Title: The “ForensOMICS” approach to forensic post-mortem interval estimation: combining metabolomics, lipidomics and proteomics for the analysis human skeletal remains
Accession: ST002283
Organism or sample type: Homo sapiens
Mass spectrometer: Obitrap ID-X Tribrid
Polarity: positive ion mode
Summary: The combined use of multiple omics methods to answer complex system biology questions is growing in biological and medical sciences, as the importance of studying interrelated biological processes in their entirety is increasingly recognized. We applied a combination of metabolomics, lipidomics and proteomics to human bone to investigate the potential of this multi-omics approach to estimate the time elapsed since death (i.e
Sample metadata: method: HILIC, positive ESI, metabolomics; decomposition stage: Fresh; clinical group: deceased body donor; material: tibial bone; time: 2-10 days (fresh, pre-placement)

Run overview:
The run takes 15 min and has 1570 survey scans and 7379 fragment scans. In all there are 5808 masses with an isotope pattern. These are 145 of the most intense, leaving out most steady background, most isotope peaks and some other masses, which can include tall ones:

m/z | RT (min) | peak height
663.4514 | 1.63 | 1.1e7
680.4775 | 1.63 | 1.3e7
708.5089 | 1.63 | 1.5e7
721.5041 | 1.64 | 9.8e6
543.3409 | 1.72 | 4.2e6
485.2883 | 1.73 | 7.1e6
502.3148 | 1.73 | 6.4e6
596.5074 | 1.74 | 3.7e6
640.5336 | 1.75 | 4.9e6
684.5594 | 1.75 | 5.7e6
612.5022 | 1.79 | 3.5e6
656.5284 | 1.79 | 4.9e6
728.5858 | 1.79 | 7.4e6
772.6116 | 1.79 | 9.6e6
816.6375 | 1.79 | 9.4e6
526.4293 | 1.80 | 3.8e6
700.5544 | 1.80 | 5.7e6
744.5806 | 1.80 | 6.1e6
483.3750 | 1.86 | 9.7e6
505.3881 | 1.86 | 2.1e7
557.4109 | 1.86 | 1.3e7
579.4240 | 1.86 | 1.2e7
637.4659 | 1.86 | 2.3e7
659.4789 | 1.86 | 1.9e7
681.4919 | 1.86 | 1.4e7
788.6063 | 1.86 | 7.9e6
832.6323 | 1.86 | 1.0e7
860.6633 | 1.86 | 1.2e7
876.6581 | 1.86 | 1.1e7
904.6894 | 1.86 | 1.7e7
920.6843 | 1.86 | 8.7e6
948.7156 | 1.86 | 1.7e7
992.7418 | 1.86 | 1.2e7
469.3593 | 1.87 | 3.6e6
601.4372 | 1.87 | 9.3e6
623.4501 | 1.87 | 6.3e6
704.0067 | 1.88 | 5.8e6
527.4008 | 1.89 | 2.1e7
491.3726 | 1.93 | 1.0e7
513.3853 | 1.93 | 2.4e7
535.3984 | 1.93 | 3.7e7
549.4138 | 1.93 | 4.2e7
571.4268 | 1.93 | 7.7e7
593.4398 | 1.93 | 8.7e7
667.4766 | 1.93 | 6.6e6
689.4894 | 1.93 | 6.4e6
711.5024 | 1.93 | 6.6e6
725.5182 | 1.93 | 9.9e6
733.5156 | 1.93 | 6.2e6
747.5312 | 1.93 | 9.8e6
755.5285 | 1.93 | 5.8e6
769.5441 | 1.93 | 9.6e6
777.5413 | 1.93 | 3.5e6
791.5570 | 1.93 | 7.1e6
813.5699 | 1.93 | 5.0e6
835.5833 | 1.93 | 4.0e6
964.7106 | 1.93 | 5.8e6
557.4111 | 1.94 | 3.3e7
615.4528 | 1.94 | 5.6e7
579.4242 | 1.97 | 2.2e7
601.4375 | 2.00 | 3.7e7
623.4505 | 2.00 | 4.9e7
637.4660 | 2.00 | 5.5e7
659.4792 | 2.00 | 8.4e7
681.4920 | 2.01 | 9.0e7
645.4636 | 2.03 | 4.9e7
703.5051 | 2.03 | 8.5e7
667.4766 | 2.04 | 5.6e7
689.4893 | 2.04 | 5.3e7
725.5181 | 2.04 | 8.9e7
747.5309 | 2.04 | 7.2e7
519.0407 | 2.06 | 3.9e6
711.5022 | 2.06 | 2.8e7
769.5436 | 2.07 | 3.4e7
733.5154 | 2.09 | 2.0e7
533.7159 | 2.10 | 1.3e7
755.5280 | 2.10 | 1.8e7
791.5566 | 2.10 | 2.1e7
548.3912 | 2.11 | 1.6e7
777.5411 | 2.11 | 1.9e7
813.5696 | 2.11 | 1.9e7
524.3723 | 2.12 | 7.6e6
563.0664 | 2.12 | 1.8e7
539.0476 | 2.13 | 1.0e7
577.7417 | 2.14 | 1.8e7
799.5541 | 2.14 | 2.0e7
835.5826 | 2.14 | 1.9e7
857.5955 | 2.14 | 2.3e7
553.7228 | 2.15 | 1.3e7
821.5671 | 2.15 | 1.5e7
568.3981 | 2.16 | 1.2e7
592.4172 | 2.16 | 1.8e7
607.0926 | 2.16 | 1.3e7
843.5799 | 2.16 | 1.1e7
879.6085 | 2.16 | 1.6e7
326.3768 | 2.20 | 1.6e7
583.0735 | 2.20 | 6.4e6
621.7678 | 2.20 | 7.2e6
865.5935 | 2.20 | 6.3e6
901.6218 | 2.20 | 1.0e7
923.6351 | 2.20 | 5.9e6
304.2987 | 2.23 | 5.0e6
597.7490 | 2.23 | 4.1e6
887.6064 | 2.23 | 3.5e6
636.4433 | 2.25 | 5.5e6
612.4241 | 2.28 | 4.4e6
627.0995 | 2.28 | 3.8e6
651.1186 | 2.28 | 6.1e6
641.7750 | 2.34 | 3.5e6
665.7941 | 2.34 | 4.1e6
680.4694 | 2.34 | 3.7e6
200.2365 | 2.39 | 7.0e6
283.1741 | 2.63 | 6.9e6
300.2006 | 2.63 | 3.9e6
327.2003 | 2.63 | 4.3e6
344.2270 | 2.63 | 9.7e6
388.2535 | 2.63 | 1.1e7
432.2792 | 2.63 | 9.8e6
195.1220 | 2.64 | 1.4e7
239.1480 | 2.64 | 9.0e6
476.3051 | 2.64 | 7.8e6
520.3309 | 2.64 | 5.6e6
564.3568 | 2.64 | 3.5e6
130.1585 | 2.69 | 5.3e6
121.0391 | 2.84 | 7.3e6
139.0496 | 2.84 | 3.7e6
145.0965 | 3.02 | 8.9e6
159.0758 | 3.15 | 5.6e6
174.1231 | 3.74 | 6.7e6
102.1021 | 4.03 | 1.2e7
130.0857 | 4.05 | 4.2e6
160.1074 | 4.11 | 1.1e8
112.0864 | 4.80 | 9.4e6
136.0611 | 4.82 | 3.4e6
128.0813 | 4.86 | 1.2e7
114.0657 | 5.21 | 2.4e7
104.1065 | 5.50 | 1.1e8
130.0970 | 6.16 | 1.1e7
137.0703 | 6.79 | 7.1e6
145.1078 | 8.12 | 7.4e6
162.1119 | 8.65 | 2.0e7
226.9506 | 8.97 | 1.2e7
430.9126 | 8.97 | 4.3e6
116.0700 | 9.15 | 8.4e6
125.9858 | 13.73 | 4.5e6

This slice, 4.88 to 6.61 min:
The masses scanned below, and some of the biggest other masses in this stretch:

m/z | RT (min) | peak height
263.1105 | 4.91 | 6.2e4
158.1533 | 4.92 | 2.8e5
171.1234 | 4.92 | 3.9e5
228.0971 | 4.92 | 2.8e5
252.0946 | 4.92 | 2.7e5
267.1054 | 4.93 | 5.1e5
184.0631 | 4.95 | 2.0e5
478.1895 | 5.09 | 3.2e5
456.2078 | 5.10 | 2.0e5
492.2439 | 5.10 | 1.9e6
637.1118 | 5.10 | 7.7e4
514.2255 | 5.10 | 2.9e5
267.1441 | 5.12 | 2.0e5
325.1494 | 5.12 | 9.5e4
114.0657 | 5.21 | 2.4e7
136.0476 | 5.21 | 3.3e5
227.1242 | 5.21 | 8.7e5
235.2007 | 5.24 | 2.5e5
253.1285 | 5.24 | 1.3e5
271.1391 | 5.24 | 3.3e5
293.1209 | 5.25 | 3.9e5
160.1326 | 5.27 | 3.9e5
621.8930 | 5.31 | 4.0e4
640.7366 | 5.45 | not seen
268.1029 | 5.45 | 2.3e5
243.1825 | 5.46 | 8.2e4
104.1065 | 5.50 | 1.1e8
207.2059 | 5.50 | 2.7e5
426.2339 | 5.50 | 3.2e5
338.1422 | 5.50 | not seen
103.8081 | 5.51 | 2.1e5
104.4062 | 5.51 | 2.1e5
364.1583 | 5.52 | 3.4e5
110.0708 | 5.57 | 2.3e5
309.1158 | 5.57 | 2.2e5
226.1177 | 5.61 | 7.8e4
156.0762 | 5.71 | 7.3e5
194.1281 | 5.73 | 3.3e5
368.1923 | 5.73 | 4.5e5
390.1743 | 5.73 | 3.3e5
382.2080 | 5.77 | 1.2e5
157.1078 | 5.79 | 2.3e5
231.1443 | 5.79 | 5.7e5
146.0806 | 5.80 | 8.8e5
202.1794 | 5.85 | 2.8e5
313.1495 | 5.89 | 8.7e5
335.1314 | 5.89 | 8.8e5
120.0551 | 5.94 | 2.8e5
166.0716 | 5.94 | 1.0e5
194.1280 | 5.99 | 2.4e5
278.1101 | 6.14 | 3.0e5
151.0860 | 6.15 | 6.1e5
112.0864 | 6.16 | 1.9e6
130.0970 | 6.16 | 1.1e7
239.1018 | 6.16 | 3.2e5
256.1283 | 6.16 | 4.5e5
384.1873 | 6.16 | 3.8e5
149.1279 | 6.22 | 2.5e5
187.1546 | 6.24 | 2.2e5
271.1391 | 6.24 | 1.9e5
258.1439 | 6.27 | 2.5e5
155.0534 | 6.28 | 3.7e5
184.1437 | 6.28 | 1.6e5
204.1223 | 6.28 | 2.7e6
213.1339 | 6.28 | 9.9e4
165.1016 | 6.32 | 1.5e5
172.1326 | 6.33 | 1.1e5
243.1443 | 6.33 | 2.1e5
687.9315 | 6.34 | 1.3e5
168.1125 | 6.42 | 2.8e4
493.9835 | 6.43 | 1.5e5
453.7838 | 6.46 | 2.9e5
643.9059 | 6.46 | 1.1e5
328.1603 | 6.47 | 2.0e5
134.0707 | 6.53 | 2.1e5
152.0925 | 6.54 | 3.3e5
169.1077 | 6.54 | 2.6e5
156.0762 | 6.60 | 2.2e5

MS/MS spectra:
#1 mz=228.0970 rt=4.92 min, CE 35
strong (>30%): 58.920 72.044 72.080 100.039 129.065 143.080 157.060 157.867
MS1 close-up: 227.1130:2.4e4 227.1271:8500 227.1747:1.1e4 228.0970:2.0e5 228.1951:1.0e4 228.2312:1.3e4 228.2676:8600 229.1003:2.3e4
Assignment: Best ion formula, uncertain: C9H14N3O4+.
Peaks: 157.060 C6H9N2O3+ loss of C3H5NO; 143.080 C6H11N2O2+ loss of C3H3NO2; 129.065 C5H9N2O2+ loss of C4H5NO2; 100.039 C4H6NO2+; 72.080 C4H10N+; 72.044 C3H6NO+

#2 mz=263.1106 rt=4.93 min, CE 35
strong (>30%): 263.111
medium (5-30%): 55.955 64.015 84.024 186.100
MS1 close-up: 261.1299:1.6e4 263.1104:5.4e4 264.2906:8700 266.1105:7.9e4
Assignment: Best ion formula, uncertain: C10H16N4NaO3+. Another ion of the same compound would help confirm this.

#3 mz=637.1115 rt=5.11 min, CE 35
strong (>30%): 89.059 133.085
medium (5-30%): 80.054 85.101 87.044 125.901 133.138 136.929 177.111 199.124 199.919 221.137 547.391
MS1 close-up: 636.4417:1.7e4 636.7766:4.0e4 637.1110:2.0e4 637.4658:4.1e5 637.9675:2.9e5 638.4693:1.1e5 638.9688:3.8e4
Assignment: No confident formula. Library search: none. The spectrum may be mixed.

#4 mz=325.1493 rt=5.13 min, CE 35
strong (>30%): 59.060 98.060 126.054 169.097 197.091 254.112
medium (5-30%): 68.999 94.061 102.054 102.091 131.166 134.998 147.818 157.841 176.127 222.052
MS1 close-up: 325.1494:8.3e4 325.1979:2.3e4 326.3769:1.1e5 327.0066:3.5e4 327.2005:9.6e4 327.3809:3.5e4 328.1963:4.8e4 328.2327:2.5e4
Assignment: Composition C14H21N4O5+; not identified further.
Peaks: 254.112 C11H16N3O4+ loss of C3H5NO; 197.091 C9H13N2O3+; 176.127 C8H18NO3+; 169.097 C8H13N2O2+; 126.054 C6H8NO2+; 102.091 C5H12NO+; 102.054 C4H8NO2+; 98.060 C5H8NO+; 59.060 C2H7N2+

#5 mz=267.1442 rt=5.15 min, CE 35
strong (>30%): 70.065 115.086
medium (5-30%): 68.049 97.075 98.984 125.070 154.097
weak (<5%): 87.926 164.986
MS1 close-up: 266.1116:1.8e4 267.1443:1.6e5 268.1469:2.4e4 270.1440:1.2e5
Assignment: Likely formula C12H18N4O3 ([M+H]+, ion C12H19N4O3+). Class: Carboxylic acids and derivatives.
Peaks: 154.097 C7H12N3O+; 125.070 C6H9N2O+; 115.086 C5H11N2O+; 97.075 C5H9N2+; 70.065 C4H8N+; 68.049 C4H6N+

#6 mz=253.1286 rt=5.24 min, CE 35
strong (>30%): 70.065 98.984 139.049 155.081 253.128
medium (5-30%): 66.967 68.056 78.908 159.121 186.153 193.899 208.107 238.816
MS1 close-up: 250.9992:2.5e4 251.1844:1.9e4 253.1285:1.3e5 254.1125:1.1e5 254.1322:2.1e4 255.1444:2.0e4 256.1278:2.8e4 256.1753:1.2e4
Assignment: Composition C11H17N4O3+; not identified further. Another ion of the same compound would help confirm this.
Peaks: 253.128 C11H17N4O3+ precursor; 208.107 C10H14N3O2+ loss of CH3NO; 155.081 C7H11N2O2+ loss of C4H6N2O; 139.049 C6H7N2O2+; 70.065 C4H8N+

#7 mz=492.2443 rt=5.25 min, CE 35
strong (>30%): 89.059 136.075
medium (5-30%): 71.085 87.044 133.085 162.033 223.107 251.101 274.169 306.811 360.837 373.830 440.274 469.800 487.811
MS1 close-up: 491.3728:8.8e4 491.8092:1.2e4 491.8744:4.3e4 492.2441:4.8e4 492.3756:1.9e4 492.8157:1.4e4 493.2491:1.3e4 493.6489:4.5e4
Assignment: Likely formula C23H33N5O7 ([M+H]+, ion C23H34N5O7+). A better scan would help confirm this. The spectrum may be mixed.
Possible structures for C23H33N5O7 [M+H]+ (probability): CC(C)CC(NC(=O)C1CCC(=O)N1)C(=O)NC(CO)C(=O)NC(Cc1ccc(O)cc1)C(N)=O (in silico) (11%); something else (89%)
Peaks: 251.101 C12H15N2O4+; 223.107 C11H15N2O3+; 136.075 C8H10NO+; 133.085 C6H13O3+; 89.059 C4H9O2+; 87.044 C4H7O2+; 71.085 C5H11+

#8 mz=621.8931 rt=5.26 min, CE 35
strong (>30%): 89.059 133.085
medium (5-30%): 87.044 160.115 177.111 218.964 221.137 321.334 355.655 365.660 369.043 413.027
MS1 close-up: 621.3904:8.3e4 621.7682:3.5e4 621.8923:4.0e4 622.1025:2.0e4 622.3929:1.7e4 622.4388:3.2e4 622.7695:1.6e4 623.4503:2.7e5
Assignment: No confident formula. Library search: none. The spectrum may be mixed.

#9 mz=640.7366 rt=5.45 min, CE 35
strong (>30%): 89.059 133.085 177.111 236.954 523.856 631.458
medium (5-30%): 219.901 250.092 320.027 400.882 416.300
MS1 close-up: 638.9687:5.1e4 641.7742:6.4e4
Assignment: No confident formula. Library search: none.

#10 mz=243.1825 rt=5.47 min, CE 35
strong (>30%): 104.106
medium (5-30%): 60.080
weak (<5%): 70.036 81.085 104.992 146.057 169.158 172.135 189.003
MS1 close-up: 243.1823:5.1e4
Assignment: No confident formula. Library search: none.

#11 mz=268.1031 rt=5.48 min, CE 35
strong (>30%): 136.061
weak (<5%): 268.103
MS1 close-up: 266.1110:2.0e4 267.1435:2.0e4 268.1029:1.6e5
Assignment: Composition C10H14N5O4+; not identified further.
Possible structures for C10H13N5O4 [M+H]+ (probability): 2-(hydroxymethyl)-5-(2-imino-1H-purin-9-yl)oxolane-3,4-diol, N=c1nc2c(c[nH]1)ncn2C1OC(CO)C(O)C1O (26%); Adenosine, Nc1ncnc2c1ncn2C1OC(CO)C(O)C1O (9%); 2-(6-aminopurin-9-yl)-5-methoxyoxolane-3,4-diol, COC1OC(n2cnc3c(N)ncnc32)C(O)C1O (9%); Nc1nncc2c1ncn2C1OC(CO)C(O)C1O (5%); 2-(hydroxymethyl)-5-(6-imino-7H-purin-1-yl)oxolane-3,4-diol, N=c1c2[nH]cnc2ncn1C1OC(CO)C(O)C1O (3%); something else (48%)
Peaks: 268.103 C10H14N5O4+ precursor; 136.061 C5H6N5+

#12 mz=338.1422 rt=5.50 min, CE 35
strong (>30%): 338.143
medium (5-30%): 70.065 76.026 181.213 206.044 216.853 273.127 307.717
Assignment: Composition C12H21N5NaO5+; not identified further. Another ion of the same compound would help confirm this.
Peaks: 338.143 C12H21N5NaO5+ precursor; 206.044 C10H8NO4+; 70.065 C4H8N+

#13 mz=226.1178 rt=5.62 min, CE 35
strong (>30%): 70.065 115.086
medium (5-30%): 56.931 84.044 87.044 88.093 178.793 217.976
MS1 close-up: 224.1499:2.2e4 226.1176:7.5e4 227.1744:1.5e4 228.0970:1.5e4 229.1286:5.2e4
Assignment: Likely formula C10H15N3O3 ([M+H]+, ion C10H16N3O3+).
Possible structures for C10H15N3O3 [M+H]+ (probability): 5-oxo-N-(2-oxopiperidin-3-yl)pyrrolidine-2-carboxamide, O=C1CCC(C(=O)NC2CCCNC2=O)N1 (9%); NC(=O)C1CCCN1C(=O)C1CCC(=O)N1 (4%); something else (87%)
Peaks: 115.086 C5H11N2O+; 87.044 C4H7O2+; 84.044 C4H6NO+; 70.065 C4H8N+

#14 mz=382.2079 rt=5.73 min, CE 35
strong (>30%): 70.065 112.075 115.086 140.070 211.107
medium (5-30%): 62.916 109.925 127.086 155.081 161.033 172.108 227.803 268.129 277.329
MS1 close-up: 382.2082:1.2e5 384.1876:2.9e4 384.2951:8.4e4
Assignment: Likely formula C17H27N5O5 ([M+H]+, ion C17H28N5O5+). Class: Polypeptides.
Possible structures for C17H27N5O5 [M+H]+ (probability): CC(=O)N1CCCC1C(=O)NC(C)C(=O)NCC(=O)N1CCCC1C(N)=O (in silico) (19%); something else (81%)
Peaks: 211.107 C10H15N2O3+; 172.108 C7H14N3O2+; 161.033 C8H5N2O2+; 155.081 C7H11N2O2+; 140.070 C7H10NO2+; 127.086 C6H11N2O+; 115.086 C5H11N2O+; 112.075 C6H10NO+; 70.065 C4H8N+

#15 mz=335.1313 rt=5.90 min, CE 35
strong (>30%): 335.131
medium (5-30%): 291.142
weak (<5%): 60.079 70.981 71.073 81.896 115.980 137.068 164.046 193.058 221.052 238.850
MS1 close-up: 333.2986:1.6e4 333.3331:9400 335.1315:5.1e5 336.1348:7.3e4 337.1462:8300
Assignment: Likely formula C13H20N4O5 ([M+Na]+, ion C13H20N4NaO5+).
Peaks: 335.131 C13H20N4NaO5+ precursor; 291.142 C12H20N4NaO3+ loss of CO2; 221.052 C8H10N2NaO4+; 193.058 C7H10N2NaO3+; 137.068 C5H10N2NaO+

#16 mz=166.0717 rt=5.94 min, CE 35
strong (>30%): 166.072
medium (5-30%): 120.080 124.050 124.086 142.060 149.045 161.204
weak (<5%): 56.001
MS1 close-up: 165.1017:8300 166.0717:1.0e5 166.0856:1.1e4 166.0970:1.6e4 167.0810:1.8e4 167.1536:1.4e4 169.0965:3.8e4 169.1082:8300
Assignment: Likely formula C6H7N5O ([M+H]+, ion C6H8N5O+).
Possible structures for C6H7N5O [M+H]+ (probability): 7-MeG, Cn1cnc2nc(N)nc(O)c21 (43%); 9-Methylguanine, Cn1cnc2c(O)nc(N)nc21 (11%); something else (46%)
Peaks: 166.072 C6H8N5O+ precursor; 149.045 C6H5N4O+ loss of NH3; 124.050 C5H6N3O+ loss of CH2N2

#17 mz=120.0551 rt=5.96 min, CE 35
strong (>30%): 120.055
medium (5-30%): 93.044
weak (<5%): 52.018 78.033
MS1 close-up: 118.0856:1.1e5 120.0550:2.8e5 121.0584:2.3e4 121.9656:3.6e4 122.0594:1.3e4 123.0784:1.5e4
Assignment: Likely formula C6H5N3 ([M+H]+, ion C6H6N3+).
Possible structures for C6H5N3 [M+H]+ (probability): 1H-imidazo[4,5-b]pyridine, c1cnc2nc[nH]c2c1 (10%); something else (90%)
Peaks: 120.055 C6H6N3+ precursor; 93.044 C5H5N2+ loss of HCN; 78.033 C5H4N+ loss of CH2N2; 52.018 C3H2N+ loss of C3H4N2

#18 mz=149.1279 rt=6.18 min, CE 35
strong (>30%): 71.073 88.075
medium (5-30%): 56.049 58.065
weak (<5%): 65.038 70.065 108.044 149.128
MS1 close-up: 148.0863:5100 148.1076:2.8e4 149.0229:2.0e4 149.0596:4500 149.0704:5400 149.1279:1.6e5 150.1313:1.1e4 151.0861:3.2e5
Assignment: Composition C6H17N2O2+; not identified further.
Peaks: 149.128 C6H17N2O2+ precursor; 88.075 C4H10NO+ loss of C2H7NO; 58.065 C3H8N+ loss of C3H9NO2; 56.049 C3H6N+

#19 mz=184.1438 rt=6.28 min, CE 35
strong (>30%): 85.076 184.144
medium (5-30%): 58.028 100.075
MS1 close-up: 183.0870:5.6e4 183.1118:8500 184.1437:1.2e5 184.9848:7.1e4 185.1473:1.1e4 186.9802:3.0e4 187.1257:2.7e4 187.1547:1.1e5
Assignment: Composition C9H18N3O+; not identified further.
Peaks: 184.144 C9H18N3O+ precursor; 100.075 C5H10NO+ loss of C4H8N2; 85.076 C4H9N2+ loss of C5H9NO; 58.028 C2H4NO+

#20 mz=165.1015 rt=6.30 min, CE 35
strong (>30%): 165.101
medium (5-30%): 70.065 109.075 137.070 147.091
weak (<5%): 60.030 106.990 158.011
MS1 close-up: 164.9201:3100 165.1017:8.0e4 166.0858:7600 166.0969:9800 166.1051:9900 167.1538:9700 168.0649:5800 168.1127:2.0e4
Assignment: Likely formula C9H12N2O ([M+H]+, ion C9H13N2O+).
Peaks: 165.101 C9H13N2O+ precursor; 147.091 C9H11N2+ loss of H2O; 137.070 C7H9N2O+ loss of C2H4; 109.075 C6H9N2+ loss of C3H4O; 70.065 C4H8N+ loss of C5H5NO

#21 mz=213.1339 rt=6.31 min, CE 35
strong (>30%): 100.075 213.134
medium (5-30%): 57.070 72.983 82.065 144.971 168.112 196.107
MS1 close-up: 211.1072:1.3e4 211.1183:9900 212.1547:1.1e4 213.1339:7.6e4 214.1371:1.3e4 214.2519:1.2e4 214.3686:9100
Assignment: Likely formula C9H16N4O2 ([M+H]+, ion C9H17N4O2+).
Peaks: 213.134 C9H17N4O2+ precursor; 196.107 C9H14N3O2+ loss of NH3; 168.112 C8H14N3O+ loss of CH3NO; 100.075 C5H10NO+; 82.065 C5H8N+; 57.070 C4H9+

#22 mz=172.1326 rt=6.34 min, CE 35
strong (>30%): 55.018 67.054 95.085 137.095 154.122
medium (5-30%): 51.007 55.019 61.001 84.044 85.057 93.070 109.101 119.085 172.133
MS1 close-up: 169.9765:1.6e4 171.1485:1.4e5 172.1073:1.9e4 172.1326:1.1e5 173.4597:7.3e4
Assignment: C9H17NO2, seen as [M+H]+. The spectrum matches gabapentin, NCC1(CC(=O)O)CCCCC1 (MSI level 2).
Peaks: 172.133 C9H18NO2+ precursor; 154.122 C9H16NO+ loss of H2O; 137.095 C9H13O+ loss of H2O + NH3; 119.085 C9H11+ loss of 2 H2O + NH3; 109.101 C8H13+ loss of CH5NO2; 95.085 C7H11+ loss of C2H7NO2; 93.070 C7H9+; 67.054 C5H7+; 55.018 C3H3O+

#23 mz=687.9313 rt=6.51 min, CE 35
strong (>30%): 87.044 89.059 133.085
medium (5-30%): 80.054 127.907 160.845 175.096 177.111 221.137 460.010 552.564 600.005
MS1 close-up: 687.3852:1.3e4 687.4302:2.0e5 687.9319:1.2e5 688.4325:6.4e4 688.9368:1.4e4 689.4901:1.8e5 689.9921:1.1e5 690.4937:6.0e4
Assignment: No confident formula. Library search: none. The spectrum may be mixed.

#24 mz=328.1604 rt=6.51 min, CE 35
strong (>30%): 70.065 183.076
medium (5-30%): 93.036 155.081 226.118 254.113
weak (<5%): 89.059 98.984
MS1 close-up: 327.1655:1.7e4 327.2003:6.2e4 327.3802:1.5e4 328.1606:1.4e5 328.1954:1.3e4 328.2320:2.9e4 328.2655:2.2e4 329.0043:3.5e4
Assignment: Likely formula C13H21N5O5 ([M+H]+, ion C13H22N5O5+).
Possible structures for C13H21N5O5 [M+H]+ (probability): CC(NC(=O)C1CCCN1C(=O)CNC=O)C(=O)NCC(N)=O (in silico) (19%); something else (81%)
Peaks: 254.113 C11H16N3O4+ loss of C2H6N2O; 226.118 C10H16N3O3+; 183.076 C8H11N2O3+; 155.081 C7H11N2O2+; 70.065 C4H8N+

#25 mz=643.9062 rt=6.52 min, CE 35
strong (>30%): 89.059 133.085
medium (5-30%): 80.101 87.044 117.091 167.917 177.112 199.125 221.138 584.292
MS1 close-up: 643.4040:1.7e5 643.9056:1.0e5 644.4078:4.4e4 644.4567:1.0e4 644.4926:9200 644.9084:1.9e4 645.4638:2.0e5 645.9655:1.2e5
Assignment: No confident formula. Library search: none. The spectrum may be mixed.

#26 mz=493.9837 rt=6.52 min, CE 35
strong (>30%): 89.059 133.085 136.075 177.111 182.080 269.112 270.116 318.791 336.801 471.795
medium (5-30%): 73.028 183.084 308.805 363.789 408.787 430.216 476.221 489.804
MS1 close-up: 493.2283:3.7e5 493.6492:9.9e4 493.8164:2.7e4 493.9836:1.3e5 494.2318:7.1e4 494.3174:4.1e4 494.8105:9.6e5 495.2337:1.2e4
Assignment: No confident formula. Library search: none. The spectrum may be mixed.

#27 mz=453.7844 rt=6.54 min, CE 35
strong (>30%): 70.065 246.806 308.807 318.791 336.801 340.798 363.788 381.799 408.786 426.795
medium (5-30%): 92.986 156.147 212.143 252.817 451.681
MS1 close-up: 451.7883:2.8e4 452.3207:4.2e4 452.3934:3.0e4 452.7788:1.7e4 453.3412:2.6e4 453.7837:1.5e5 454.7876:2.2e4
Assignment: Likely inorganic or metal-containing ion.

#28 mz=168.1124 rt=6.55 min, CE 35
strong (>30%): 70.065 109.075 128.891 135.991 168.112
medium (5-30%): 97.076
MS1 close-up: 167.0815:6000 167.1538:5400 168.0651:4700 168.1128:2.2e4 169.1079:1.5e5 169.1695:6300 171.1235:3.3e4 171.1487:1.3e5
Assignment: Likely formula C8H13N3O ([M+H]+, ion C8H14N3O+).
Peaks: 168.112 C8H14N3O+ precursor; 109.075 C6H9N2+ loss of C2H5NO; 97.076 C5H9N2+ loss of C3H5NO; 70.065 C4H8N+ loss of C4H6N2O

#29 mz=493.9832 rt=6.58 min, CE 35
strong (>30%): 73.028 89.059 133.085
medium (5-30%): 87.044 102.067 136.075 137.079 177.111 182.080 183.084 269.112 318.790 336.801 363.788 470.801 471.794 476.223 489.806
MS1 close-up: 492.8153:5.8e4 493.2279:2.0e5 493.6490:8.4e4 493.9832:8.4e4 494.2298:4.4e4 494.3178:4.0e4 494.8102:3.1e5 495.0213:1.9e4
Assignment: No confident formula. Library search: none. The spectrum may be mixed.

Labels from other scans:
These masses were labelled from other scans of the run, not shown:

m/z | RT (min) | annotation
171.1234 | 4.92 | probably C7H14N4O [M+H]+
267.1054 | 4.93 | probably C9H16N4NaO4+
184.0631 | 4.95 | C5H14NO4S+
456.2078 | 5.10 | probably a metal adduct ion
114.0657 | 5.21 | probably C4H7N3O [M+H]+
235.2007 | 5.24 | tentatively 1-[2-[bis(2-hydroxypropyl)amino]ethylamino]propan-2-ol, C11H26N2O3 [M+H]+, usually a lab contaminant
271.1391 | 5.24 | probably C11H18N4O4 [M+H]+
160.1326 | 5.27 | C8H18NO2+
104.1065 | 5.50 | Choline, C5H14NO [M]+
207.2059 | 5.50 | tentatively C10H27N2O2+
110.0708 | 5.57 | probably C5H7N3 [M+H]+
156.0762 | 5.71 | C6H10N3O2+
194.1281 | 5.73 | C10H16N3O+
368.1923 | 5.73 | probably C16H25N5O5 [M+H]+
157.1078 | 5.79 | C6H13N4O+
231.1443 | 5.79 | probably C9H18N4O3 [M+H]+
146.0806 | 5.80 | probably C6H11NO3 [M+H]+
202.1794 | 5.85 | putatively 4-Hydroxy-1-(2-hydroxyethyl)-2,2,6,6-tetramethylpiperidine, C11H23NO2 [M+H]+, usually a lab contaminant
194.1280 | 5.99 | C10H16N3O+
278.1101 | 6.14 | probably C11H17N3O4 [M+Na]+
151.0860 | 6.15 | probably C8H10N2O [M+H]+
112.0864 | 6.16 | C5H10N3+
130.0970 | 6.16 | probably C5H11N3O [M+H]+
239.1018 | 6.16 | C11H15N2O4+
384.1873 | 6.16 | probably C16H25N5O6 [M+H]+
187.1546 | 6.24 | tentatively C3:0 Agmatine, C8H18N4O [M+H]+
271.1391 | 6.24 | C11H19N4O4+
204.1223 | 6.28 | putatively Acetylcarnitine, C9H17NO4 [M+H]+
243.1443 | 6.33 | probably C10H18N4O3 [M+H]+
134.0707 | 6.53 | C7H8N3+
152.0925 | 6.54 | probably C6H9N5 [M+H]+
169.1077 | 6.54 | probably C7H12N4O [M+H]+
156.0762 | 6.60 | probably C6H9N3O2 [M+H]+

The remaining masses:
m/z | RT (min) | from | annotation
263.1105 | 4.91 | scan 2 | tentatively C10H16N4NaO3+
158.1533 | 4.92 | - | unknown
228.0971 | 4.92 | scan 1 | tentatively C9H14N3O4+
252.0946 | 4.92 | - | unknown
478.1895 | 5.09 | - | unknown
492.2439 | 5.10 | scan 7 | probably C23H33N5O7 [M+H]+ (the spectrum may be mixed)
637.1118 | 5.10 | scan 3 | unknown
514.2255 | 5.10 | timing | probably [M+Na]+ of the molecule that gives 492.2439 (C23H33N5O7)
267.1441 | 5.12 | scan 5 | probably C12H18N4O3 [M+H]+
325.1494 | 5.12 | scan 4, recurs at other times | C14H21N4O5+ (perhaps background, or a peak's tail)
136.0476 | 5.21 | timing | probably [M+Na]+ of the molecule that gives 114.0657 (C4H7N3O)
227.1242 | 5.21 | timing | probably [2M+H]+ of the molecule that gives 114.0657 (C4H7N3O)
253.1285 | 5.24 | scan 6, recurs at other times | probably C11H17N4O3+ (perhaps background, or a peak's tail)
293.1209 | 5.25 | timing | probably [M+Na]+ of the molecule that gives 271.1391 (C11H18N4O4)
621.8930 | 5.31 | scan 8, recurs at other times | unknown (perhaps background, or a peak's tail)
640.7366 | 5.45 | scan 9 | unknown
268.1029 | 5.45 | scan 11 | C10H14N5O4+
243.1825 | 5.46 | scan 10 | unknown
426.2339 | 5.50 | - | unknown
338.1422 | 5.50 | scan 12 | probably C12H21N5NaO5+ (not in the survey scan, so doubtful)
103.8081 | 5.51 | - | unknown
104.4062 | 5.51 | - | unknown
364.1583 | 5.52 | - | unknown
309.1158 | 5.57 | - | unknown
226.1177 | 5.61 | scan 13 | probably C10H15N3O3 [M+H]+
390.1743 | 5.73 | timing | probably [M+Na]+ of the molecule that gives 368.1923 (C16H25N5O5)
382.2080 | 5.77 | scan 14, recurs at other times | probably C17H27N5O5 [M+H]+ (perhaps background, or a peak's tail)
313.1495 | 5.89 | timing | probably [M+H]+ of the molecule that gives 335.1314 (C13H20N4O5)
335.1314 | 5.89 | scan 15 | probably C13H20N4O5 [M+Na]+
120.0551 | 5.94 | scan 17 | probably C6H5N3 [M+H]+
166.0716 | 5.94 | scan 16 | probably C6H7N5O [M+H]+
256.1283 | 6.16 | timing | probably [M+H]+ of the molecule that gives 278.1101 (C11H17N3O4)
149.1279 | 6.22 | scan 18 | C6H17N2O2+
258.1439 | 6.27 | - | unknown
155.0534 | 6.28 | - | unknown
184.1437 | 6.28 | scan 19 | C9H18N3O+
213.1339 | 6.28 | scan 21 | probably C9H16N4O2 [M+H]+
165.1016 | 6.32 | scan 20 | probably C9H12N2O [M+H]+
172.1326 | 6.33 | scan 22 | putatively gabapentin, C9H17NO2 [M+H]+
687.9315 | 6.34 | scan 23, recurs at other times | unknown (perhaps background, or a peak's tail)
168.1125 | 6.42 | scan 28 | probably C8H13N3O [M+H]+
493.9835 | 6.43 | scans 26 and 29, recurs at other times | unknown (perhaps background, or a peak's tail)
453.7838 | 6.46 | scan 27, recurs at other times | probably an inorganic or metal-containing ion (perhaps background, or a peak's tail)
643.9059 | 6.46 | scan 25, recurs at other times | unknown (perhaps background, or a peak's tail)
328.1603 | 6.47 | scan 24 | probably C13H21N5O5 [M+H]+

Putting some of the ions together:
- At 5.10 min, 2 masses probably come from one molecule, C23H33N5O7: 492.2439 [M+H]+ and 514.2255 [M+Na]+.
- At 5.21 min, 3 masses probably come from one molecule, C4H7N3O: 114.0657 [M+H]+, 136.0476 [M+Na]+ and 227.1242 [2M+H]+.
- At 5.24 min, 2 masses probably come from one molecule, C11H18N4O4: 271.1391 [M+H]+ and 293.1209 [M+Na]+.
- At 5.73 min, 2 masses probably come from one molecule, C16H25N5O5: 368.1923 [M+H]+ and 390.1743 [M+Na]+.
- At 5.89 min, 2 masses probably come from one molecule, C13H20N4O5: 335.1314 [M+Na]+ and 313.1495 [M+H]+.
- At 6.14 min, 2 masses probably come from one molecule, C11H17N3O4: 278.1101 [M+Na]+ and 256.1283 [M+H]+.